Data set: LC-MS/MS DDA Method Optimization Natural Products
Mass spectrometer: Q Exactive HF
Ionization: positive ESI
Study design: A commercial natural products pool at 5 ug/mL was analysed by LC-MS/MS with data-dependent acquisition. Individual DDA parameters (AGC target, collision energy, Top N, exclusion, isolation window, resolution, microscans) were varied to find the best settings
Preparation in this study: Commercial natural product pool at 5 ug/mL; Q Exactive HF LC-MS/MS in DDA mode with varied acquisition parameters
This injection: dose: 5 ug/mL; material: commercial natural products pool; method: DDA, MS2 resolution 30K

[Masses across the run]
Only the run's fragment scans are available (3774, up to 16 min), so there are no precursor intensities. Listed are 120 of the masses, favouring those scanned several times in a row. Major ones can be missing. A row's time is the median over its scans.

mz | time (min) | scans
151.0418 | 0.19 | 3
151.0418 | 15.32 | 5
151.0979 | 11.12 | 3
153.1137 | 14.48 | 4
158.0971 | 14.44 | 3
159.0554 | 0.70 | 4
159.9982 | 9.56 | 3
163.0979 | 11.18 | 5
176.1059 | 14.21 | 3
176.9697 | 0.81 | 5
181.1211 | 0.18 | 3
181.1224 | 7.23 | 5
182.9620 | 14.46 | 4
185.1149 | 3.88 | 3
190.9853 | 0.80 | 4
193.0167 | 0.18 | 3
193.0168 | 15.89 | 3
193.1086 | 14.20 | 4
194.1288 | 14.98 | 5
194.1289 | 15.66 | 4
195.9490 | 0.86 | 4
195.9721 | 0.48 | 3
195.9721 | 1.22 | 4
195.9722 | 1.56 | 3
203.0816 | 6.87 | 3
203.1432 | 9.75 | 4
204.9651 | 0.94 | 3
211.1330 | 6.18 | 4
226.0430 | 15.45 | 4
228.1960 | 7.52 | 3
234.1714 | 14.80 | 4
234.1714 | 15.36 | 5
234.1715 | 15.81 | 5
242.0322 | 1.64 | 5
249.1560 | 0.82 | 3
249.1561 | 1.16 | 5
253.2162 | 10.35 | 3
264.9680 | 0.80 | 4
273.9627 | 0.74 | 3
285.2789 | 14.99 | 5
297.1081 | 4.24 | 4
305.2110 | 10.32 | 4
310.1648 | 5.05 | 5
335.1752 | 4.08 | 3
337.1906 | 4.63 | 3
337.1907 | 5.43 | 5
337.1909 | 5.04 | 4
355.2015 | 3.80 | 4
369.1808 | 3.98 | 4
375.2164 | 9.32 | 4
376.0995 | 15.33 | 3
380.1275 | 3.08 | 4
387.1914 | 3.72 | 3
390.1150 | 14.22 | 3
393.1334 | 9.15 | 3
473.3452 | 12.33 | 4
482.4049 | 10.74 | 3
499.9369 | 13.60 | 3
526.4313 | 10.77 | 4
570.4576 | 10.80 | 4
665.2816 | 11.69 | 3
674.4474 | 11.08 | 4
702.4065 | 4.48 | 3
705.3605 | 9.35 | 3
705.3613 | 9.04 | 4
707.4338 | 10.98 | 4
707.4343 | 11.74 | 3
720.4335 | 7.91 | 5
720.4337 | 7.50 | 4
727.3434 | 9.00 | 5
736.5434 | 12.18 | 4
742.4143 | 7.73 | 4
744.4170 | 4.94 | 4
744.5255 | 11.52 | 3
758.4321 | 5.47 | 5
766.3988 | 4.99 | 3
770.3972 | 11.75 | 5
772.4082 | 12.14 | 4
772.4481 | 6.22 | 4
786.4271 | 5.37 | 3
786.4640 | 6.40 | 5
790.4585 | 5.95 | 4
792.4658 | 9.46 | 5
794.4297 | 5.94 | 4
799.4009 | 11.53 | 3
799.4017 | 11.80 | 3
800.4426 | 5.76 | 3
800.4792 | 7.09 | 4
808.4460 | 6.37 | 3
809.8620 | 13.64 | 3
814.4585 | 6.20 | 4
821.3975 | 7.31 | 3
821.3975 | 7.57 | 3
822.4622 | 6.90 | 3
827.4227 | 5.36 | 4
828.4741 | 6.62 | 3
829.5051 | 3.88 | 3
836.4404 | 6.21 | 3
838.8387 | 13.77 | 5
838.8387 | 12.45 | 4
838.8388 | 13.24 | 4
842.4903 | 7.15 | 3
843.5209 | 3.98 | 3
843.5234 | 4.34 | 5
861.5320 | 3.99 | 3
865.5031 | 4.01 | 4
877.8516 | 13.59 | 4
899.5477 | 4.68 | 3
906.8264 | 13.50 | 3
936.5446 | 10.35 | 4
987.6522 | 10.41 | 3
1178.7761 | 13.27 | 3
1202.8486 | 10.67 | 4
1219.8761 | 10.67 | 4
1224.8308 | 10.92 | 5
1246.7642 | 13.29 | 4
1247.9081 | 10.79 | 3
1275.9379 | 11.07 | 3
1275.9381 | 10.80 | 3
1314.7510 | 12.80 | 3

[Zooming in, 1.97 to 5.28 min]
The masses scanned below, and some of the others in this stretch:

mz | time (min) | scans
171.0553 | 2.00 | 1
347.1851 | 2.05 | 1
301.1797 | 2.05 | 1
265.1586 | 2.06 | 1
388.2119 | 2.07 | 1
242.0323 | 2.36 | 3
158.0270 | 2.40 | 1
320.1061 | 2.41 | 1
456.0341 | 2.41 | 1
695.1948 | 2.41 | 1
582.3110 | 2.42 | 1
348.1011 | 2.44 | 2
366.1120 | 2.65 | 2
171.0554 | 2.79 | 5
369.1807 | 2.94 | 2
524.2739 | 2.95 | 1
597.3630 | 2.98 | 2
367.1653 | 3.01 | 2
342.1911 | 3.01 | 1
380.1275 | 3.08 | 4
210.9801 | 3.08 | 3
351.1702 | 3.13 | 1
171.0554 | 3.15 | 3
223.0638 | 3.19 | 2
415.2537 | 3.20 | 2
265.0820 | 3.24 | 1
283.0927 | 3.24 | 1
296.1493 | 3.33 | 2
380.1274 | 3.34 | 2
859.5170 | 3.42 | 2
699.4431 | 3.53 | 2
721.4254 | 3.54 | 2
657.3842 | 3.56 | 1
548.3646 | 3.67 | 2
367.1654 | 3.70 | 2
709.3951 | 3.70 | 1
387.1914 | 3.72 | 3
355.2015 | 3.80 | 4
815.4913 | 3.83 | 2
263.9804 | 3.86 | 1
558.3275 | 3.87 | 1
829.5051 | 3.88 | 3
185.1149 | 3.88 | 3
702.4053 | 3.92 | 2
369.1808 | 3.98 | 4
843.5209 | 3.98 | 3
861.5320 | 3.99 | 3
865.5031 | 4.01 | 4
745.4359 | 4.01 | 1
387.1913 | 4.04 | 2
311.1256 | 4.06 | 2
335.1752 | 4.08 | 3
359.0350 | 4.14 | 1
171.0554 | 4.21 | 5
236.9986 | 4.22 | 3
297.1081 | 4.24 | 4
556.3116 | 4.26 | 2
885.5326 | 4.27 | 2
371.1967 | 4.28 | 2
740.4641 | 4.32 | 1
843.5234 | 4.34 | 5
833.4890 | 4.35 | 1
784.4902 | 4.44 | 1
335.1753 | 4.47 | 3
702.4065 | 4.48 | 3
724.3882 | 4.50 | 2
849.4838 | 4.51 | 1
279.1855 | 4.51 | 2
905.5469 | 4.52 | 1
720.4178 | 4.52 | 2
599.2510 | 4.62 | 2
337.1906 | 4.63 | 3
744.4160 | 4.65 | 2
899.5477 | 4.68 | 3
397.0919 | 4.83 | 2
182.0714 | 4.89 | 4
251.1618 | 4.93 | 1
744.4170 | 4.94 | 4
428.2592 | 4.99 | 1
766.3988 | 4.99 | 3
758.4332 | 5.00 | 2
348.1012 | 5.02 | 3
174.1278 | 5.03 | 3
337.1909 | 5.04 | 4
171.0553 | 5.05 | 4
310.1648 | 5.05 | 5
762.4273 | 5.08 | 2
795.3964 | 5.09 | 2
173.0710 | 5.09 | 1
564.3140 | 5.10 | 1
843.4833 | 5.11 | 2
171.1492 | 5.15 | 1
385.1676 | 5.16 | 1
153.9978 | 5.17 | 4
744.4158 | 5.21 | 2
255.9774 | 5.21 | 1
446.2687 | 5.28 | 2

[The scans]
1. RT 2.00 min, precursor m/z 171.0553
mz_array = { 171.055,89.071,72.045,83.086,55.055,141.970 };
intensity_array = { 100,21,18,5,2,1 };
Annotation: Best ion formula, uncertain: C10H7N2O+. May be an in-source fragment.

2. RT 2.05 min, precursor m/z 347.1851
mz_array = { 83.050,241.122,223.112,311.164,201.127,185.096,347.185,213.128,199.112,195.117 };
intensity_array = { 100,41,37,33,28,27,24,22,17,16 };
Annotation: The ion is C20H27O5+.
Fragment ions: 83.050 = C5H7O+ | 185.096 = C13H13O+ | 195.117 = C15H15+ | 199.112 = C14H15O+ | 201.127 = C14H17O+ | 213.128 = C15H17O+ | 241.122 = C16H17O2+ | 311.164 = C20H23O3+ | 347.185 = C20H27O5+ (precursor)

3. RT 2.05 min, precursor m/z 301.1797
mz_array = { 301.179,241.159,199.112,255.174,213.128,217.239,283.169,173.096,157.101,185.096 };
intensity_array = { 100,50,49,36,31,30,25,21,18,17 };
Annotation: The ion is C19H25O3+.
Fragment ions: 157.101 = C12H13+ | 173.096 = C12H13O+ | 185.096 = C13H13O+ | 199.112 = C14H15O+ | 213.128 = C15H17O+ | 241.159 = C17H21O+ | 255.174 = C18H23O+ | 283.169 = C19H23O2+ | 301.179 = C19H25O3+ (precursor)

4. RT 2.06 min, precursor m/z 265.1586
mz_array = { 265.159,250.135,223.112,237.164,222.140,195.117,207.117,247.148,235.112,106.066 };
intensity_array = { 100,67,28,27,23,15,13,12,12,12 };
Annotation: The ion is C19H21O+.
Fragment ions: 195.117 = C15H15+ | 207.117 = C16H15+ | 222.140 = C17H18+• | 223.112 = C16H15O+ | 235.112 = C17H15O+ | 237.164 = C18H21+ | 247.148 = C19H19+ | 250.135 = C18H18O+• | 265.159 = C19H21O+ (precursor)

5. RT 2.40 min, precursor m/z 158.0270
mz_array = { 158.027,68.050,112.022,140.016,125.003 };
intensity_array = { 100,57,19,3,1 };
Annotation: The ion is C6H8NO2S+.
Fragment ions: 68.050 = C4H6N+ | 112.022 = C5H6NS+ | 140.016 = C6H6NOS+ | 158.027 = C6H8NO2S+ (precursor)

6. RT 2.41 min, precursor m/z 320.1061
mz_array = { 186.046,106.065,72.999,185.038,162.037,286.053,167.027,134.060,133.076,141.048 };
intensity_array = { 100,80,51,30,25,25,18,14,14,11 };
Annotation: C15H18N3O3S+; most likely C15H17N3O3S as [M+H]+. No structure assigned.
Fragment ions: 106.065 = C7H8N+ | 133.076 = C8H9N2+ | 134.060 = C8H8NO+ | 141.048 = C6H9N2S+ | 162.037 = C9H8NS+ | 167.027 = C7H7N2OS+ | 185.038 = C7H9N2O2S+ | 186.046 = C7H10N2O2S+•

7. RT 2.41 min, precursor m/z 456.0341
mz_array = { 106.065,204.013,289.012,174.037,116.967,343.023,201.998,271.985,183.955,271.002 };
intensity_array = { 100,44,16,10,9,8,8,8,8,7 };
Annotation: By mass alone: 106.065 C7H8N+. No formula scored well. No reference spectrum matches.

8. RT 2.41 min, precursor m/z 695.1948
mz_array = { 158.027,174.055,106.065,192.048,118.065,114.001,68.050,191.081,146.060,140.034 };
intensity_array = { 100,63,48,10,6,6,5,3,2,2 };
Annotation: The ion is C32H35N6O8S2+. Likely class: Lactams.
Fragment ions: 68.050 = C4H6N+ | 106.065 = C7H8N+ | 114.001 = C4H4NOS+ | 118.065 = C8H8N+ | 158.027 = C6H8NO2S+ | 174.055 = C10H8NO2+ | 192.048 = C10H10NOS+

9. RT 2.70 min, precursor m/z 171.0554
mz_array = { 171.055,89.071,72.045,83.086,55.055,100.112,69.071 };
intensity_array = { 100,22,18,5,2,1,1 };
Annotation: By mass alone: 89.071 C3H9N2O+. No formula scored well. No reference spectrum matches.

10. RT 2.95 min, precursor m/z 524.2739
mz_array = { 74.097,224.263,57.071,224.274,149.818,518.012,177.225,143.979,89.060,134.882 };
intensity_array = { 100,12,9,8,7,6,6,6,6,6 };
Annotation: By mass alone: 89.060 C4H9O2+, 74.097 C4H12N+. Ranked ion formulas (unconfirmed): C25H44NNaO7P+, score 0.18. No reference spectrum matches.

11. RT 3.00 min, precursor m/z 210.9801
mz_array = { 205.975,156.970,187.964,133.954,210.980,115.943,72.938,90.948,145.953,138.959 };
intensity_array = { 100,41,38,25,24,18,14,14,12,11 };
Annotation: Reads as inorganic or metal-containing ion.

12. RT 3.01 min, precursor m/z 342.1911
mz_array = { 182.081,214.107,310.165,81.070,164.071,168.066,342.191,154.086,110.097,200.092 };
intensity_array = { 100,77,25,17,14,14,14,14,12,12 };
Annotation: The ion is C17H28NO6+.
Fragment ions: 81.070 = C6H9+ | 110.097 = C7H12N+ | 154.086 = C8H12NO2+ | 164.071 = C9H10NO2+ | 168.066 = C8H10NO3+ | 182.081 = C9H12NO3+ | 200.092 = C9H14NO4+ | 214.107 = C10H16NO4+ | 310.165 = C16H24NO5+ | 342.191 = C17H28NO6+ (precursor)

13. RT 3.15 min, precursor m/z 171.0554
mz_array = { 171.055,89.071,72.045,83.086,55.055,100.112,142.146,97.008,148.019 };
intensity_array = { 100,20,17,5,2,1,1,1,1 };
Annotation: By mass alone: 89.071 C3H9N2O+. No formula scored well. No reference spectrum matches.

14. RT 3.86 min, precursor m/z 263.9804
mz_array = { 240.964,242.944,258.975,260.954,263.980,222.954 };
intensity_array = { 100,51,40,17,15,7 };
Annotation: Reads as inorganic or metal-containing ion.

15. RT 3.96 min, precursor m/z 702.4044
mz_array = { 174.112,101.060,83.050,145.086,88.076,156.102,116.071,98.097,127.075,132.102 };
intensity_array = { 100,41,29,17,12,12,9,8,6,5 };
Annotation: [M+H]+ of C35H59NO13, probably Turimycin, COC1C(O)CC(=O)OC(C)CC=CC=CC(O)C(C)CC(CC=O)C1OC1OC(C)C(OC2CC(C)(O)C(O)C(C)O2)C(N(C)C)C1O.
Candidates for C35H59NO13 [M+H]+, with the chance of each: Turimycin, COC1C(O)CC(=O)OC(C)CC=CC=CC(O)C(C)CC(CC=O)C1OC1OC(C)C(OC2CC(C)(O)C(O)C(C)O2)C(N(C)C)C1O, p=0.78 | not listed, p=0.22
Fragment ions: 83.050 = C5H7O+ | 88.076 = C4H10NO+ | 98.097 = C6H12N+ | 101.060 = C5H9O2+ | 116.071 = C5H10NO2+ | 127.075 = C7H11O2+ | 132.102 = C6H14NO2+ | 145.086 = C7H13O3+ | 156.102 = C8H14NO2+ | 174.112 = C8H16NO3+

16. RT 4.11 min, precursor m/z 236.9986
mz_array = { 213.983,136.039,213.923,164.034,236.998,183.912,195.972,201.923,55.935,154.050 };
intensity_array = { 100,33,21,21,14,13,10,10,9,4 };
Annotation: Reads as inorganic or metal-containing ion.

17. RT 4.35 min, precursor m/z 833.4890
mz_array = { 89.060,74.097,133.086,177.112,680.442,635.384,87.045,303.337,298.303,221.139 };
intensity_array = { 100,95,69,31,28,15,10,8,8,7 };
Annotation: By mass alone: 133.086 C6H13O3+, 89.060 C4H9O2+, 87.045 C4H7O2+, 74.097 C4H12N+. No formula scored well. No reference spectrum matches.

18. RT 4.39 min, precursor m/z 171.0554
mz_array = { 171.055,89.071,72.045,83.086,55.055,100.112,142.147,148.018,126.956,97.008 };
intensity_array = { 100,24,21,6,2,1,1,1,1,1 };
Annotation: By mass alone: 89.071 C3H9N2O+. No formula scored well. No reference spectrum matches.

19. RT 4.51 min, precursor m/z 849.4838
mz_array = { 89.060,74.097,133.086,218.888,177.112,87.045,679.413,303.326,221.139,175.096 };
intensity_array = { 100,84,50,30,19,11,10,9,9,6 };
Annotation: By mass alone: 133.086 C6H13O3+, 89.060 C4H9O2+, 87.045 C4H7O2+, 74.097 C4H12N+. No formula scored well. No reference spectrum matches.

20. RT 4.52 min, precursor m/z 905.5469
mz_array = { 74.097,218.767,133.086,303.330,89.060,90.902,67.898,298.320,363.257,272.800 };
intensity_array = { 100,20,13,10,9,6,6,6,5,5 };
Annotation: By mass alone: 133.086 C6H13O3+, 89.060 C4H9O2+, 74.097 C4H12N+. No formula scored well. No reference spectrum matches.

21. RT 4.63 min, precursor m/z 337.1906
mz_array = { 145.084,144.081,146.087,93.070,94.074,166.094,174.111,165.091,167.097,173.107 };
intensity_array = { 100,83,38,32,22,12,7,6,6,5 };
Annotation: The ion is C21H25N2O2+. Some main peaks are unassigned, so the spectrum may be mixed.

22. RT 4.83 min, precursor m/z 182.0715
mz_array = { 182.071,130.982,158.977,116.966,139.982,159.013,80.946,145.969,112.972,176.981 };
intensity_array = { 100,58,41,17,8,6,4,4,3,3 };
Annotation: Reads as inorganic or metal-containing ion.

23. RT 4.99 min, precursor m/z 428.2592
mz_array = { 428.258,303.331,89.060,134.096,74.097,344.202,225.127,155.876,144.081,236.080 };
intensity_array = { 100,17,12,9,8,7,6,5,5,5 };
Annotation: Best ion formula, uncertain: C29H34NO2+. The call may need more than this one scan.
Fragment ions: 74.097 = C4H12N+ | 134.096 = C9H12N+ | 144.081 = C10H10N+ | 225.127 = C16H17O+ | 344.202 = C24H26NO+ | 428.258 = C29H34NO2+ (precursor)

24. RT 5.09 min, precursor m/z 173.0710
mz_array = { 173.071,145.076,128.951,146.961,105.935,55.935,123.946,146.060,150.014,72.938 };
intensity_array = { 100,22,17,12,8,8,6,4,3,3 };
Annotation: Best ion formula, uncertain: C10H9N2O+. The call may need more than this one scan.

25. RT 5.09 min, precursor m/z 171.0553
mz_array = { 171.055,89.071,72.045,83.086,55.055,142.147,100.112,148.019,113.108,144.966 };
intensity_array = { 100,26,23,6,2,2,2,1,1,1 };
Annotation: Best ion formula, uncertain: C10H7N2O+. May be an in-source fragment.

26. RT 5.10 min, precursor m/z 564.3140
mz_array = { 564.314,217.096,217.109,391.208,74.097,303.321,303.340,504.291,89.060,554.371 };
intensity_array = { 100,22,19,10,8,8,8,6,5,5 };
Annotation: Best ion formula, uncertain: C28H47NNaO9+. This scan alone may not settle the call.

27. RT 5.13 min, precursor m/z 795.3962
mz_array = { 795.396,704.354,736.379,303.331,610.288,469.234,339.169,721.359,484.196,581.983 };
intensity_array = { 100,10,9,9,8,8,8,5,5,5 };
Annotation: Best ion formula, uncertain: C45H55N4O9+.
Candidates for C45H54N4O9 [M+H]+, with the chance of each: CCC1=CC2CC(C(=O)OC)(c3cc4c(cc3OC)N(C)C3C(O)(C(=O)OC)C(OC(C)=O)C5(CC)C=CCN6CCC43C65)c3[nH]c4ccccc4c3C[N+]([O-])(C1)C2, p=0.13 | CCC1=CCN2CCC34c5cc(C6(C(=O)OC)CC7CC(C(C)=O)CN(Cc8c6[nH]c6ccccc86)C7)c(OC)cc5N(C)C3C(O)(C(=O)OC)C(OC(C)=O)C1C24, p=0.04 | CCC12C=CCN3CCC4(c5cc(C6(C(=O)OC)CC7C=C(C(C)O)CN(Cc8c6[nH]c6ccccc86)C7)c(OC)cc5N(C)C4C(O)(C(=O)OC)C1OC(C)=O)C32, p=0.03 | CCC12CN3Cc4c([nH]c5ccccc45)C(C(=O)OC)(c4cc5c(cc4OC)N(C)C4C(O)(C(=O)OC)C(OC(C)=O)C6(CC)C=CCN7CCC54C76)CC(C3)C1O2 (in silico), p=0.03 | not listed, p=0.77
Fragment ions: 339.169 = C17H25NO6+• | 469.234 = C26H33N2O6+ | 484.196 = C26H30NO8+ | 610.288 = C33H42N2O9+• | 704.354 = C39H50N3O9+ | 721.359 = C42H49N4O7+ | 795.396 = C45H55N4O9+ (precursor)

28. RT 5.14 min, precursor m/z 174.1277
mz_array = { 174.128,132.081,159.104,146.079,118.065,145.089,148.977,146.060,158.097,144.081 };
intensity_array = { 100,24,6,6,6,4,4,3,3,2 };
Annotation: [M+H]+ of C12H15N, probably 2,2,4-Trimethyl-1,2-dihydroquinoline, CC1=CC(C)(C)Nc2ccccc21. Likely class: Quinolines and derivatives.
Candidates for C12H15N [M+H]+, with the chance of each: 2,2,4-Trimethyl-1,2-dihydroquinoline, CC1=CC(C)(C)Nc2ccccc21, p=0.88 | not listed, p=0.12
Fragment ions: 118.065 = C8H8N+ | 132.081 = C9H10N+ | 144.081 = C10H10N+ | 145.089 = C10H11N+• | 158.097 = C11H12N+ | 159.104 = C11H13N+• | 174.128 = C12H16N+ (precursor)

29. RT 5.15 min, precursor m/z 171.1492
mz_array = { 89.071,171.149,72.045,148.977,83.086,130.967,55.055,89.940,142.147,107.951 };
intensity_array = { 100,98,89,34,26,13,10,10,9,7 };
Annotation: C9H19N2O+; most likely C9H18N2O as [M+H]+. No structure assigned.
Candidates for C9H18N2O [M+H]+, with the chance of each: 3-Cyclohexyl-1,1-dimethylurea, CN(C)C(=O)NC1CCCCC1, p=0.49 | not listed, p=0.51
Fragment ions: 55.055 = C4H7+ | 72.045 = C3H6NO+ | 83.086 = C6H11+ | 89.071 = C3H9N2O+ | 171.149 = C9H19N2O+ (precursor)

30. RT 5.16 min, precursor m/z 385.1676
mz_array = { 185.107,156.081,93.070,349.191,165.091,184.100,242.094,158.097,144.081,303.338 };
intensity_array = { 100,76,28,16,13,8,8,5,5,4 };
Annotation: Best ion formula, uncertain: C22H26ClN2O2+.
Fragment ions: 93.070 = C7H9+ | 144.081 = C10H10N+ | 156.081 = C11H10N+ | 158.097 = C11H12N+ | 165.091 = C10H13O2+ | 185.107 = C12H13N2+ | 242.094 = C12H17ClNO2+ | 349.191 = C22H25N2O2+

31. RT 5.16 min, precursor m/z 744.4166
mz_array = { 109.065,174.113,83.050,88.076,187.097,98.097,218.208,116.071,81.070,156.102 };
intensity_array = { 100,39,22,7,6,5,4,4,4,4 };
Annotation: Tentatively Leucomycin A9, COC1C(O)CC(=O)OC(C)CC=CC=CC(O)C(C)CC(CC=O)C1OC1OC(C)C(OC2CC(C)(O)C(OC(C)=O)C(C)O2)C(N(C)C)C1O (C37H61NO14, [M+H]+).
Candidates for C37H61NO14 [M+H]+, with the chance of each: Leucomycin A9, COC1C(O)CC(=O)OC(C)CC=CC=CC(O)C(C)CC(CC=O)C1OC1OC(C)C(OC2CC(C)(O)C(OC(C)=O)C(C)O2)C(N(C)C)C1O, p=0.69 | COC1C(OC(C)=O)CC(=O)OC(C)CC=CC=CC(O)C(C)CC(CC=O)C1OC1OC(C)C(OC2CC(C)(O)C(O)C(C)O2)C(N(C)C)C1O, p=0.04 | not listed, p=0.27
Fragment ions: 83.050 = C5H7O+ | 88.076 = C4H10NO+ | 98.097 = C6H12N+ | 109.065 = C7H9O+ | 174.113 = C8H16NO3+ | 187.097 = C9H15O4+

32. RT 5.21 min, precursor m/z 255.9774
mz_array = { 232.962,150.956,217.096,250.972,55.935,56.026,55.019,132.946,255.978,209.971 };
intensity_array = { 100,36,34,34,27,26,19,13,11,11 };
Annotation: Reads as inorganic or metal-containing ion.

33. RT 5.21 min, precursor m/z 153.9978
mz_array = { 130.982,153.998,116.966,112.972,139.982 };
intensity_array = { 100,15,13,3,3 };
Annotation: Reads as inorganic or metal-containing ion.

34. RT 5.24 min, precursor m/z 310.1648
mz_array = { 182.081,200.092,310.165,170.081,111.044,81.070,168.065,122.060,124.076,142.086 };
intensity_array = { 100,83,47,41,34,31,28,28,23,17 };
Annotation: The ion is C16H24NO5+.
Fragment ions: 81.070 = C6H9+ | 111.044 = C6H7O2+ | 122.060 = C7H8NO+ | 124.076 = C7H10NO+ | 142.086 = C7H12NO2+ | 168.065 = C8H10NO3+ | 170.081 = C8H12NO3+ | 182.081 = C9H12NO3+ | 200.092 = C9H14NO4+ | 310.165 = C16H24NO5+ (precursor)

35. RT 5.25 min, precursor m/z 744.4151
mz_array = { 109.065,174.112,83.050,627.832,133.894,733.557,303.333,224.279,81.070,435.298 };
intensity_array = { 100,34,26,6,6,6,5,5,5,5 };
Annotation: C37H62NO14+; most likely C37H61NO14 as [M+H]+. No structure assigned.
Candidates for C37H61NO14 [M+H]+, with the chance of each: Leucomycin A9, COC1C(O)CC(=O)OC(C)CC=CC=CC(O)C(C)CC(CC=O)C1OC1OC(C)C(OC2CC(C)(O)C(OC(C)=O)C(C)O2)C(N(C)C)C1O, p=0.46 | not listed, p=0.54
Fragment ions: 81.070 = C6H9+ | 83.050 = C5H7O+ | 109.065 = C7H9O+ | 174.112 = C8H16NO3+

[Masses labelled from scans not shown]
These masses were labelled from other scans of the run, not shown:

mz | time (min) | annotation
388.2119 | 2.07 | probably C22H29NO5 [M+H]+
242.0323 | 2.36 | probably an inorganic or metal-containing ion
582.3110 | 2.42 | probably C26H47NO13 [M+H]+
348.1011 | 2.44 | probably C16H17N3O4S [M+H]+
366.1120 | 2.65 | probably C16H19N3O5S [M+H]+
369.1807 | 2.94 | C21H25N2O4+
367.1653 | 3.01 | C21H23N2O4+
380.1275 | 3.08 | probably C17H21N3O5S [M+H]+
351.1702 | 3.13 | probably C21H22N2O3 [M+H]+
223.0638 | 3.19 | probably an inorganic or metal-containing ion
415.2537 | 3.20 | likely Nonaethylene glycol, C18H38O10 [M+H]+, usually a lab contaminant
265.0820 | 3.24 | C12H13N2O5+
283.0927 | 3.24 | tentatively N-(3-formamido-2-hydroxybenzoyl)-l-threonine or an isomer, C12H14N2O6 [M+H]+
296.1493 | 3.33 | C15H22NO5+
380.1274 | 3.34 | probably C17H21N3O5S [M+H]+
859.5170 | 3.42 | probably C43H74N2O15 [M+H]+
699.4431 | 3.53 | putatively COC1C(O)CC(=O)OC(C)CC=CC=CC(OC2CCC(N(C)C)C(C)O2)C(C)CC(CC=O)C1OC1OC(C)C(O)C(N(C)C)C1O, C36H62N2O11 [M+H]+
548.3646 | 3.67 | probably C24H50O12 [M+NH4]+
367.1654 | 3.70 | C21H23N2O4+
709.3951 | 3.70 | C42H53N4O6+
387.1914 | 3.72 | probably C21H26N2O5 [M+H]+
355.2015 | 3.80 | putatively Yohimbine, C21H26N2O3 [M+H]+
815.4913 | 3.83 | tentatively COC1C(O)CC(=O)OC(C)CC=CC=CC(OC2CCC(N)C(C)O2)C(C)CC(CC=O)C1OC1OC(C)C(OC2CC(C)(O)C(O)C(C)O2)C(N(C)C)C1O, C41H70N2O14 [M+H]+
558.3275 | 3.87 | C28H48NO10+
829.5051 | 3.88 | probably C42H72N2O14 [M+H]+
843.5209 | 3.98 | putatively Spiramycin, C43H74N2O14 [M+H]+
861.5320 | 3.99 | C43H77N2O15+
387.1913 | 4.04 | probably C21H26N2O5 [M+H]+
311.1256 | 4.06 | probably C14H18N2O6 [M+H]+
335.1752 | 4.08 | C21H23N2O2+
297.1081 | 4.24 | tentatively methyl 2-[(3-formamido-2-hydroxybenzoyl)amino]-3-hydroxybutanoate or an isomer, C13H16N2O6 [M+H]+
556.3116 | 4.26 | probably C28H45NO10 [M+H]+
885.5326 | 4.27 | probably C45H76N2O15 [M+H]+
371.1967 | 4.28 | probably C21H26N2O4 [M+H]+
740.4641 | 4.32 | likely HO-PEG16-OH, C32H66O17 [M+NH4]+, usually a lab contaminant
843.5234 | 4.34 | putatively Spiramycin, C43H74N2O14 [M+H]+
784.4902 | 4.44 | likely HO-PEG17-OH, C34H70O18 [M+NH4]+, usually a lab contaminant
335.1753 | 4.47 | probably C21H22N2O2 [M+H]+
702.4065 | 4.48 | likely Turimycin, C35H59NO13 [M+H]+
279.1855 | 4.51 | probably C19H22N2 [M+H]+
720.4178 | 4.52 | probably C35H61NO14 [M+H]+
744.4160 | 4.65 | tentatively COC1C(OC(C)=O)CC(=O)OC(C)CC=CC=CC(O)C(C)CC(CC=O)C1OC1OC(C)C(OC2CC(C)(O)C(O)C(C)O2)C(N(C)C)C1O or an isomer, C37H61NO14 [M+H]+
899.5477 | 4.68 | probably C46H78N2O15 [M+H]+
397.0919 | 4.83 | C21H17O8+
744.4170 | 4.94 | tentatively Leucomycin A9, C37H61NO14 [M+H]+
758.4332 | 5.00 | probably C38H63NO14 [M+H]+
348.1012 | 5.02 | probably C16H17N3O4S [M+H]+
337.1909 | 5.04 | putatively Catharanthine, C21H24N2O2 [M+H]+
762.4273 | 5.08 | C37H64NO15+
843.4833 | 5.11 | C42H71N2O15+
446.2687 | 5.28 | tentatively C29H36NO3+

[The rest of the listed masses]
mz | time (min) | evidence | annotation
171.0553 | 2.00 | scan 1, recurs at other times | tentatively C10H7N2O+ (perhaps background, or a peak's tail)
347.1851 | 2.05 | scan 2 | C20H27O5+
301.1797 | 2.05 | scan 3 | C19H25O3+
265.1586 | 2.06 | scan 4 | C19H21O+
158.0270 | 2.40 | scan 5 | C6H8NO2S+
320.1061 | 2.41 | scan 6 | probably C15H17N3O3S [M+H]+
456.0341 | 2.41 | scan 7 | no label
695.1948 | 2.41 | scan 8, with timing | probably [2M+H]+ of the molecule that gives 348.1011 (C16H17N3O4S)
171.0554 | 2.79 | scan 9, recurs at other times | no label (perhaps background, or a peak's tail)
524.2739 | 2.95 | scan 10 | no label
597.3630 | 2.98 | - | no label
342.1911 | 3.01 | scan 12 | C17H28NO6+
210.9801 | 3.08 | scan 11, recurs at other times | probably an inorganic or metal-containing ion (perhaps background, or a peak's tail)
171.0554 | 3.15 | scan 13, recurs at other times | no label (perhaps background, or a peak's tail)
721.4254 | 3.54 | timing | probably [M+Na]+ of the molecule that gives 699.4431 (C36H62N2O11)
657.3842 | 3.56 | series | likely a PEG-type polymer or detergent, one of a series 44.026 Da apart in neutral mass
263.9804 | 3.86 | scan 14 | probably an inorganic or metal-containing ion
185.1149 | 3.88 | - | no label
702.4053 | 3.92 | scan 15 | likely Turimycin, C35H59NO13 [M+H]+
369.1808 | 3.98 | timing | probably [M+H-H2O]+ of the molecule that gives 387.1913 (C21H26N2O5)
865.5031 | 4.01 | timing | probably [M+Na]+ of the molecule that gives 843.5209 (putatively Spiramycin)
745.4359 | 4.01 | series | likely a PEG-type polymer or detergent, one of a series 44.026 Da apart in neutral mass
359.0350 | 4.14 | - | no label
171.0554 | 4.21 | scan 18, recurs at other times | no label (perhaps background, or a peak's tail)
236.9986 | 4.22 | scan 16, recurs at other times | probably an inorganic or metal-containing ion (perhaps background, or a peak's tail)
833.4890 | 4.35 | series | likely a PEG-type polymer or detergent, one of a series 44.026 Da apart in neutral mass
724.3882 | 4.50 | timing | probably [M+Na]+ of the molecule that gives 702.4065 (likely Turimycin)
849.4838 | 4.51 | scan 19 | no label
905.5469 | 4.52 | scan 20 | no label
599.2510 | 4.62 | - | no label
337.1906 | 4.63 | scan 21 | probably C21H25N2O2+ (the spectrum may be mixed)
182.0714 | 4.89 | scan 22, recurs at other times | probably an inorganic or metal-containing ion (perhaps background, or a peak's tail)
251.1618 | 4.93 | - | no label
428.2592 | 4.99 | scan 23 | tentatively C29H34NO2+
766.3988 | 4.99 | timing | probably [M+Na]+ of the molecule that gives 744.4170 (tentatively Leucomycin A9)
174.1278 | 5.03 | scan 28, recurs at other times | likely 2,2,4-Trimethyl-1,2-dihydroquinoline, C12H15N [M+H]+, usually a lab contaminant (perhaps background, or a peak's tail)
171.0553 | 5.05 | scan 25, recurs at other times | tentatively C10H7N2O+ (perhaps background, or a peak's tail)
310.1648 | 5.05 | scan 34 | C16H24NO5+
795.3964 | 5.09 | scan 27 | tentatively C45H55N4O9+
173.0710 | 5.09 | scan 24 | tentatively C10H9N2O+
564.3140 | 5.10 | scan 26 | tentatively C28H47NNaO9+
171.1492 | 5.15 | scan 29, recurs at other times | probably C9H18N2O [M+H]+ (perhaps background, or a peak's tail)
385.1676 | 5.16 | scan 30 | tentatively C22H26ClN2O2+
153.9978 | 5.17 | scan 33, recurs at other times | probably an inorganic or metal-containing ion (perhaps background, or a peak's tail)
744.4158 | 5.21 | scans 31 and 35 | tentatively Leucomycin A9, C37H61NO14 [M+H]+
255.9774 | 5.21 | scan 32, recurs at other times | probably an inorganic or metal-containing ion (perhaps background, or a peak's tail)

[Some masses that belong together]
- At 2.44 min, 2 masses probably come from one molecule, C16H17N3O4S: 348.1011 [M+H]+ and 695.1948 [2M+H]+.
- At 3.53 min, 2 masses probably come from one molecule, putatively COC1C(O)CC(=O)OC(C)CC=CC=CC(OC2CCC(N(C)C)C(C)O2)C(C)CC(CC=O)C1OC1OC(C)C(O)C(N(C)C)C1O (C36H62N2O11): 699.4431 [M+H]+ and 721.4254 [M+Na]+.
- At 3.98 min, 2 masses probably come from one molecule, putatively Spiramycin (C43H74N2O14): 843.5209 [M+H]+ and 865.5031 [M+Na]+.
- At 4.04 min, 2 masses probably come from one molecule, C21H26N2O5: 387.1913 [M+H]+ and 369.1808 [M+H-H2O]+.
- At 4.48 min, 2 masses probably come from one molecule, likely Turimycin (C35H59NO13): 702.4065 [M+H]+ and 724.3882 [M+Na]+.
- At 4.94 min, 2 masses probably come from one molecule, tentatively Leucomycin A9 (C37H61NO14): 744.4170 [M+H]+ and 766.3988 [M+Na]+.